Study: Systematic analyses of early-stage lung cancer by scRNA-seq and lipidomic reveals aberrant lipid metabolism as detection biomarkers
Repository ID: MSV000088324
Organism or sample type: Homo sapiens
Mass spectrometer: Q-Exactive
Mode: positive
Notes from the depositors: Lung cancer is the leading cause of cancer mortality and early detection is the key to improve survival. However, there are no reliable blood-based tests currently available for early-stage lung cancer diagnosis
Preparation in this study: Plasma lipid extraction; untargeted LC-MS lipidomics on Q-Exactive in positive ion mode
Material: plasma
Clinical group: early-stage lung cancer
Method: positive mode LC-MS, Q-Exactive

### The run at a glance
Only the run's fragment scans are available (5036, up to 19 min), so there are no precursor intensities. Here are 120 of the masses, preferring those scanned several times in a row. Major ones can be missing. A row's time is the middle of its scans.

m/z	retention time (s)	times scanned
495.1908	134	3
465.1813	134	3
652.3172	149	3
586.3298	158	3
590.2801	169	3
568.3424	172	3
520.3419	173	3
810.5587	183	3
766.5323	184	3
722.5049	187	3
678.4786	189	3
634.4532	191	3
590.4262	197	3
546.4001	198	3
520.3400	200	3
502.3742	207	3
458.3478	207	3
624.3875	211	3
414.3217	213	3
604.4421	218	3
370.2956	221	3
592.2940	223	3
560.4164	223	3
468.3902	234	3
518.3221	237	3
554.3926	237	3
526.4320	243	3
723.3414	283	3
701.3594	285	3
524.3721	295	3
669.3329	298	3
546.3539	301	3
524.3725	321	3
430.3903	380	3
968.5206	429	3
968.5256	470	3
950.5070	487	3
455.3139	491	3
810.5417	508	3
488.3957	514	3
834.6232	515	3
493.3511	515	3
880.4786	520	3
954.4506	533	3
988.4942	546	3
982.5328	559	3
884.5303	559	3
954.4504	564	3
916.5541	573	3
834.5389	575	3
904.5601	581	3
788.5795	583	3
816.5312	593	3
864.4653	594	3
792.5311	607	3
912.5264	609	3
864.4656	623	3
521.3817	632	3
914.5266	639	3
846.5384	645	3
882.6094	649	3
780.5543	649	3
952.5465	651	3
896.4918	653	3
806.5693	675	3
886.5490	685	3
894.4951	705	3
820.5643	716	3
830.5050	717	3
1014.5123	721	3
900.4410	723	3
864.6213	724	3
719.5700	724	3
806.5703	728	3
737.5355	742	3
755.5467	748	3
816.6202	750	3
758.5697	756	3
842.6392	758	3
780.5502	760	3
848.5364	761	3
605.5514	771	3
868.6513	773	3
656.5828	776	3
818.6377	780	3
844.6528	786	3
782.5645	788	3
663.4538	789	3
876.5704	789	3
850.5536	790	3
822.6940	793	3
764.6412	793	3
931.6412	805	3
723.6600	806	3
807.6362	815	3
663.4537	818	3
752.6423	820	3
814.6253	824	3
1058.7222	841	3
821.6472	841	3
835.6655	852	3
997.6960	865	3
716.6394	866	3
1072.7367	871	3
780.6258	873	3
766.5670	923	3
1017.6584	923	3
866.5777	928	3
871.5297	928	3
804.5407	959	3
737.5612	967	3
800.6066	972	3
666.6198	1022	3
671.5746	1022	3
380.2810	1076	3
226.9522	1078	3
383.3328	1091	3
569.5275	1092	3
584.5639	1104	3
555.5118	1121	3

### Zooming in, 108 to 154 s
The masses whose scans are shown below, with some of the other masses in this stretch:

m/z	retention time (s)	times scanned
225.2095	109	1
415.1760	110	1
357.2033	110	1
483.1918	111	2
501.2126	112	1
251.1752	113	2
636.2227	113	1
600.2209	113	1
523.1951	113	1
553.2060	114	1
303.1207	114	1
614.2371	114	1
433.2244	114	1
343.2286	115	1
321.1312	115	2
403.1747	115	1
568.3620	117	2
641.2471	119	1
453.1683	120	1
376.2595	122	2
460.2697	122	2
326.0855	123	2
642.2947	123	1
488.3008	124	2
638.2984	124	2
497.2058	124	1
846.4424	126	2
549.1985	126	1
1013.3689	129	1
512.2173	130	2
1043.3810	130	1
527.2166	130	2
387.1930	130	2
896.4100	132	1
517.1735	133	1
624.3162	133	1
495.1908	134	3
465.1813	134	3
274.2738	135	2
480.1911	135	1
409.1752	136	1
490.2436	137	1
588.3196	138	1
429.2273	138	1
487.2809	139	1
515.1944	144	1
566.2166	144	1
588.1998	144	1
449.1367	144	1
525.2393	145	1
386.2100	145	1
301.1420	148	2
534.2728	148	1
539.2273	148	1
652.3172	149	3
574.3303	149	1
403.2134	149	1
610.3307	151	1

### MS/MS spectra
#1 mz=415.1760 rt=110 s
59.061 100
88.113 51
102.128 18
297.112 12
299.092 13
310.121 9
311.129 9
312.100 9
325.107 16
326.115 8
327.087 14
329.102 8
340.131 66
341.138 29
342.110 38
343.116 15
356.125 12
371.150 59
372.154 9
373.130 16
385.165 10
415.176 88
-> Losses from the precursor: C3H6 to 373.130. Peaks explained: 373.130 C20H21O7+, 371.150 C21H23O6+, 325.107 C19H17O5+. Ion formula probably C23H27O7+. Confidence 0.79.

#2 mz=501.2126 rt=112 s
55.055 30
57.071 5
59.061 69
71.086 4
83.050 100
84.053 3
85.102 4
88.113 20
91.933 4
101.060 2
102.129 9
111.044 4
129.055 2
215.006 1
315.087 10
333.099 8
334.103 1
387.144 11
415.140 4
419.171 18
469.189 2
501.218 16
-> Fragments with one fitting formula: 102.129 C6H16N+, 88.113 C5H14N+, 59.061 C2H7N2+, 55.055 C4H7+. Formula: undetermined. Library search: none.

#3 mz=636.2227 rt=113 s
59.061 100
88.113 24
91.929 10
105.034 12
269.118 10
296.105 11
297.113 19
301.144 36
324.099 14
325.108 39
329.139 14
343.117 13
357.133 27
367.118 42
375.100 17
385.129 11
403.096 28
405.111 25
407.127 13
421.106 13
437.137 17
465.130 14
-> Fragments with one fitting formula: 88.113 C5H14N+, 59.061 C2H7N2+. Formula: undetermined. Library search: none.

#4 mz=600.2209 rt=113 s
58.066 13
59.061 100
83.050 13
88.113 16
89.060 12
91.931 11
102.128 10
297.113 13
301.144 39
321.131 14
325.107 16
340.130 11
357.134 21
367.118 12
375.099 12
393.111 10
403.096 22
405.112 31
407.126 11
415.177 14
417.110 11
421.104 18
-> Fragments with one fitting formula: 102.128 C6H16N+, 89.060 C4H9O2+, 88.113 C5H14N+, 59.061 C2H7N2+, 58.066 C3H8N+. Formula: undetermined. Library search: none.

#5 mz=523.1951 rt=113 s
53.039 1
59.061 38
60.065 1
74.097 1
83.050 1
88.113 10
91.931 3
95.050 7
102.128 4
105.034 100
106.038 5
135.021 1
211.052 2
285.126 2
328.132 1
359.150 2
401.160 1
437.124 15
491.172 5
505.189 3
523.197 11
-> Fragments with one fitting formula: 88.113 C5H14N+, 59.061 C2H7N2+. Formula: undetermined. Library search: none.

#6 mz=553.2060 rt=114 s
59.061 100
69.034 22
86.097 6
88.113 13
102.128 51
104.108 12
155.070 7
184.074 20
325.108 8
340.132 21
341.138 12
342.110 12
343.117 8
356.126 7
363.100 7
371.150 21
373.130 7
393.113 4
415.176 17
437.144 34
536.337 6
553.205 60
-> Fragments with one fitting formula: 104.108 C5H14NO+, 102.128 C6H16N+, 88.113 C5H14N+, 69.034 C4H5O+, 59.061 C2H7N2+. Formula: undetermined. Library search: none.

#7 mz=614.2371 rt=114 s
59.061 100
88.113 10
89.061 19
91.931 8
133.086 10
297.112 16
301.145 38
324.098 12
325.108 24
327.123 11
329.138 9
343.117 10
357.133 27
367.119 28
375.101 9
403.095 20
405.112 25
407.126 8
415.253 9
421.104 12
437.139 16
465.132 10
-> Fragments with one fitting formula: 89.061 C4H9O2+, 88.113 C5H14N+, 59.061 C2H7N2+. Formula: undetermined. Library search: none.

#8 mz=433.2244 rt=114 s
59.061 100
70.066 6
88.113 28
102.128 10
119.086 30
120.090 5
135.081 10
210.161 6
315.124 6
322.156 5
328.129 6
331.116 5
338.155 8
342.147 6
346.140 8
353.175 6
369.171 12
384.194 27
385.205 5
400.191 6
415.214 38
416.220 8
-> Losses from the precursor: H2O to 415.214. Composition C24H33O7+; not identified further. Much of the strong signal is not assigned to this ion.

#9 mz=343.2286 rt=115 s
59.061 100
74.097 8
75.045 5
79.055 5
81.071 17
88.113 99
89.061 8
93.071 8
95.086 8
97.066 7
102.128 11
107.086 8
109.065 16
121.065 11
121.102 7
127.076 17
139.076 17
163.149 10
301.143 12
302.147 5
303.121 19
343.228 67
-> Fragments with one fitting formula: 163.149 C12H19+, 102.128 C6H16N+, 88.113 C5H14N+, 81.071 C6H9+, 59.061 C2H7N2+. Formula: undetermined. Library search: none.

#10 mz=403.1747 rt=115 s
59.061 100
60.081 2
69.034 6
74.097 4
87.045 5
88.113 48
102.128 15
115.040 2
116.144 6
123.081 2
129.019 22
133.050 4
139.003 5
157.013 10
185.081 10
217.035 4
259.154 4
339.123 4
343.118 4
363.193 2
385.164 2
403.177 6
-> Ion formula probably C22H27O7+. The call may need more than this one scan. Much of the strong signal is not assigned to this ion.

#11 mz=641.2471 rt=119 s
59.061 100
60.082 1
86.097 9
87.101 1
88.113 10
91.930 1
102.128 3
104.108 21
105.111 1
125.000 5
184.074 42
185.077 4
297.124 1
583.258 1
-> Ion C34H36F3N2O7+; neutral C34H35F3N2O7, RDBE 17; structure open.

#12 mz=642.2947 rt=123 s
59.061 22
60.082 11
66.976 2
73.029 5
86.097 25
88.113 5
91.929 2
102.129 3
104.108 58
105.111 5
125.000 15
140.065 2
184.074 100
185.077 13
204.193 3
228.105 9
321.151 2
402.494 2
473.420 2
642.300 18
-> Peaks explained: 228.105 C11H15FNO3+, 104.108 C5H14NO+, 88.113 C5H14N+, 86.097 C5H12N+, 60.082 C3H10N+, 59.061 C2H7N2+. Best formula C33H36FN9O4 as [M+H]+; not identified further.

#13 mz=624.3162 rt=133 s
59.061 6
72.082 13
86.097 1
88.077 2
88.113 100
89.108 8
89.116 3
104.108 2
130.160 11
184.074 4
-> Fragments with one fitting formula: 130.160 C8H20N+, 89.108 C4H13N2+, 88.113 C5H14N+, 72.082 C4H10N+, 59.061 C2H7N2+. Formula: undetermined. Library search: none.

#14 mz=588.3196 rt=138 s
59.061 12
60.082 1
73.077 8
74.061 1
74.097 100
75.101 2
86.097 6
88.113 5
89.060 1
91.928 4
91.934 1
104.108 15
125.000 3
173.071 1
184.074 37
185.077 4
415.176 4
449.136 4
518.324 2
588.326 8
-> Fragments with one fitting formula: 104.108 C5H14NO+, 86.097 C5H12N+, 74.097 C4H12N+, 73.077 C3H9N2+, 59.061 C2H7N2+. Formula: undetermined. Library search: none.

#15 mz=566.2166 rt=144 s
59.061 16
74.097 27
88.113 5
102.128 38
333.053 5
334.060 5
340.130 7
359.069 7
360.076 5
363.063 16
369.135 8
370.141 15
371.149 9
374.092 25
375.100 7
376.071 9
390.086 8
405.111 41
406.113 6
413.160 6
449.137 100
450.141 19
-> Fragments with one fitting formula: 102.128 C6H16N+, 88.113 C5H14N+, 74.097 C4H12N+, 59.061 C2H7N2+. Formula: undetermined. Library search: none.

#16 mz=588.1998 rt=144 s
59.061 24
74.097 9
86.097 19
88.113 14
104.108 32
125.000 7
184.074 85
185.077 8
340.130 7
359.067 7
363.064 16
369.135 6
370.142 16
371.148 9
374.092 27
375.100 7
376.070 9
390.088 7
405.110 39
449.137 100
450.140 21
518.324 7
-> Fragments with one fitting formula: 104.108 C5H14NO+, 88.113 C5H14N+, 86.097 C5H12N+, 74.097 C4H12N+, 59.061 C2H7N2+. Formula: undetermined. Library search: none.

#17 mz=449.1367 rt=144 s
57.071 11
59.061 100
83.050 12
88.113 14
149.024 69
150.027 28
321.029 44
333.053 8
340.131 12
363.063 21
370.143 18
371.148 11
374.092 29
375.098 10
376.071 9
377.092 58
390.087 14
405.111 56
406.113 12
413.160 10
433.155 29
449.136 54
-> Fragments with one fitting formula: 88.113 C5H14N+, 59.061 C2H7N2+, 57.071 C4H9+. Formula: undetermined. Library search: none.

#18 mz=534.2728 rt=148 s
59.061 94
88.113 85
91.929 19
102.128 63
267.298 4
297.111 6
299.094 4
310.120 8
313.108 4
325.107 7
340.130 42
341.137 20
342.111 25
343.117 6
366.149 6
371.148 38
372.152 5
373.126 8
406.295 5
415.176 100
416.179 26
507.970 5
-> Fragments with one fitting formula: 102.128 C6H16N+, 88.113 C5H14N+, 59.061 C2H7N2+. Formula: undetermined. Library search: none.

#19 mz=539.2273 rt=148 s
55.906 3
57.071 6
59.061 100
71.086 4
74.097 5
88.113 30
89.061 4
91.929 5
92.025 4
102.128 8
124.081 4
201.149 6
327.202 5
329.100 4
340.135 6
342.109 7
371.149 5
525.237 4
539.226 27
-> Fragments with one fitting formula: 102.128 C6H16N+, 88.113 C5H14N+, 74.097 C4H12N+, 59.061 C2H7N2+, 57.071 C4H9+. Formula: undetermined. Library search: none.

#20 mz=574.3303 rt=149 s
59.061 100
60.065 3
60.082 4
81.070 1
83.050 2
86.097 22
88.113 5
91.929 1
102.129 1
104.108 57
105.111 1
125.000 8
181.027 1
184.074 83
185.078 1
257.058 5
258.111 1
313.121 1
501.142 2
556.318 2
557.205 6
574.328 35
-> Ion formula probably C26H54ClNO8P+. A better scan would help confirm this. Confidence 0.85.
Candidates for C26H54ClNO8P [M]+, with the chance of each: CCCCCCCCC(O)C(Cl)CCCCCCCC(=O)OC(CO)CO[P+]([O-])(O)OCC[N+](C)(C)C, p=0.10 | none of these, p=0.90

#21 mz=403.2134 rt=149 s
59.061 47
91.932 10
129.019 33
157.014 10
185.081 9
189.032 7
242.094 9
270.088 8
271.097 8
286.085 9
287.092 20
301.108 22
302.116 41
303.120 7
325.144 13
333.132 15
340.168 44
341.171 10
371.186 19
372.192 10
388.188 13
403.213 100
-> Composition C23H31O6+; not identified further. Confidence 1.00. Likely class: Tannins.

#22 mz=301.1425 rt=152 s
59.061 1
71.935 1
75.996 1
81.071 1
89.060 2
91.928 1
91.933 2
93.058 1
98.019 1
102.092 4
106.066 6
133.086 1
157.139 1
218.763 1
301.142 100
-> Fragments with one fitting formula: 106.066 C7H8N+, 89.060 C4H9O2+, 81.071 C6H9+, 59.061 C2H7N2+. Formula: undetermined. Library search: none.

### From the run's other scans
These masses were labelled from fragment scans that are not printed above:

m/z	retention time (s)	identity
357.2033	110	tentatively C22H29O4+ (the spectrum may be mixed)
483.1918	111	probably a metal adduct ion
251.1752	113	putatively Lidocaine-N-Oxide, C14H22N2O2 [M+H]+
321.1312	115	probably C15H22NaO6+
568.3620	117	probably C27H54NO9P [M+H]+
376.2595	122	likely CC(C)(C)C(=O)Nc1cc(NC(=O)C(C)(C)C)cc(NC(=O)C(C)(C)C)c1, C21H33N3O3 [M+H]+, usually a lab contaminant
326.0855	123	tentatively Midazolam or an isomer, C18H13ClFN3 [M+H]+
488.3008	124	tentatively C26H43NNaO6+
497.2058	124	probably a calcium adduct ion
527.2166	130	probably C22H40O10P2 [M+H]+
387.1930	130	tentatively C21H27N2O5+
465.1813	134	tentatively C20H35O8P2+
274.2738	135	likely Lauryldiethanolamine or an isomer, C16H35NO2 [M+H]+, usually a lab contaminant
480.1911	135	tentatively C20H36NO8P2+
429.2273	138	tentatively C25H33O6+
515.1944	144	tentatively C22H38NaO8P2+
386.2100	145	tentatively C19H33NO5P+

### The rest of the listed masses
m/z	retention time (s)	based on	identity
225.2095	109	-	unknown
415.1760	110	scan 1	tentatively C23H27O7+
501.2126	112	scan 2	unknown
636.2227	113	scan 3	unknown
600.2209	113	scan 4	unknown
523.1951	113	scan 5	unknown
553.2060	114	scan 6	unknown
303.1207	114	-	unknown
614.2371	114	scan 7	unknown
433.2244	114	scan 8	probably C24H33O7+ (the spectrum may be mixed)
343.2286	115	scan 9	unknown
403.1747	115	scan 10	tentatively C22H27O7+ (the spectrum may be mixed)
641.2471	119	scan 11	C34H36F3N2O7+
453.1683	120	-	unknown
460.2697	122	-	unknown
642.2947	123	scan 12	probably C33H36FN9O4 [M+H]+
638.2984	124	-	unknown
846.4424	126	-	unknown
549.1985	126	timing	probably [M+Na]+ of the molecule that gives 527.2166 (C22H40O10P2)
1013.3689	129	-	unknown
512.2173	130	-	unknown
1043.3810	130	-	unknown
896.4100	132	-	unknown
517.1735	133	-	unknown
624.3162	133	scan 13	unknown
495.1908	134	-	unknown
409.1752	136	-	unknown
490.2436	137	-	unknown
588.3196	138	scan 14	unknown
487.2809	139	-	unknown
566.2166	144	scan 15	unknown
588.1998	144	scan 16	unknown
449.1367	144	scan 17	unknown
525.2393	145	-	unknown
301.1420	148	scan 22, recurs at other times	unknown (perhaps background, or a peak's tail)
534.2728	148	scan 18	unknown
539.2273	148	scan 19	unknown
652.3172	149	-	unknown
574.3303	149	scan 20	tentatively C26H54ClNO8P+
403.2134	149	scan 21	C23H31O6+
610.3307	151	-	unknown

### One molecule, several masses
- At 130 s, 2 masses probably come from one molecule, C22H40O10P2: 527.2166 [M+H]+ and 549.1985 [M+Na]+.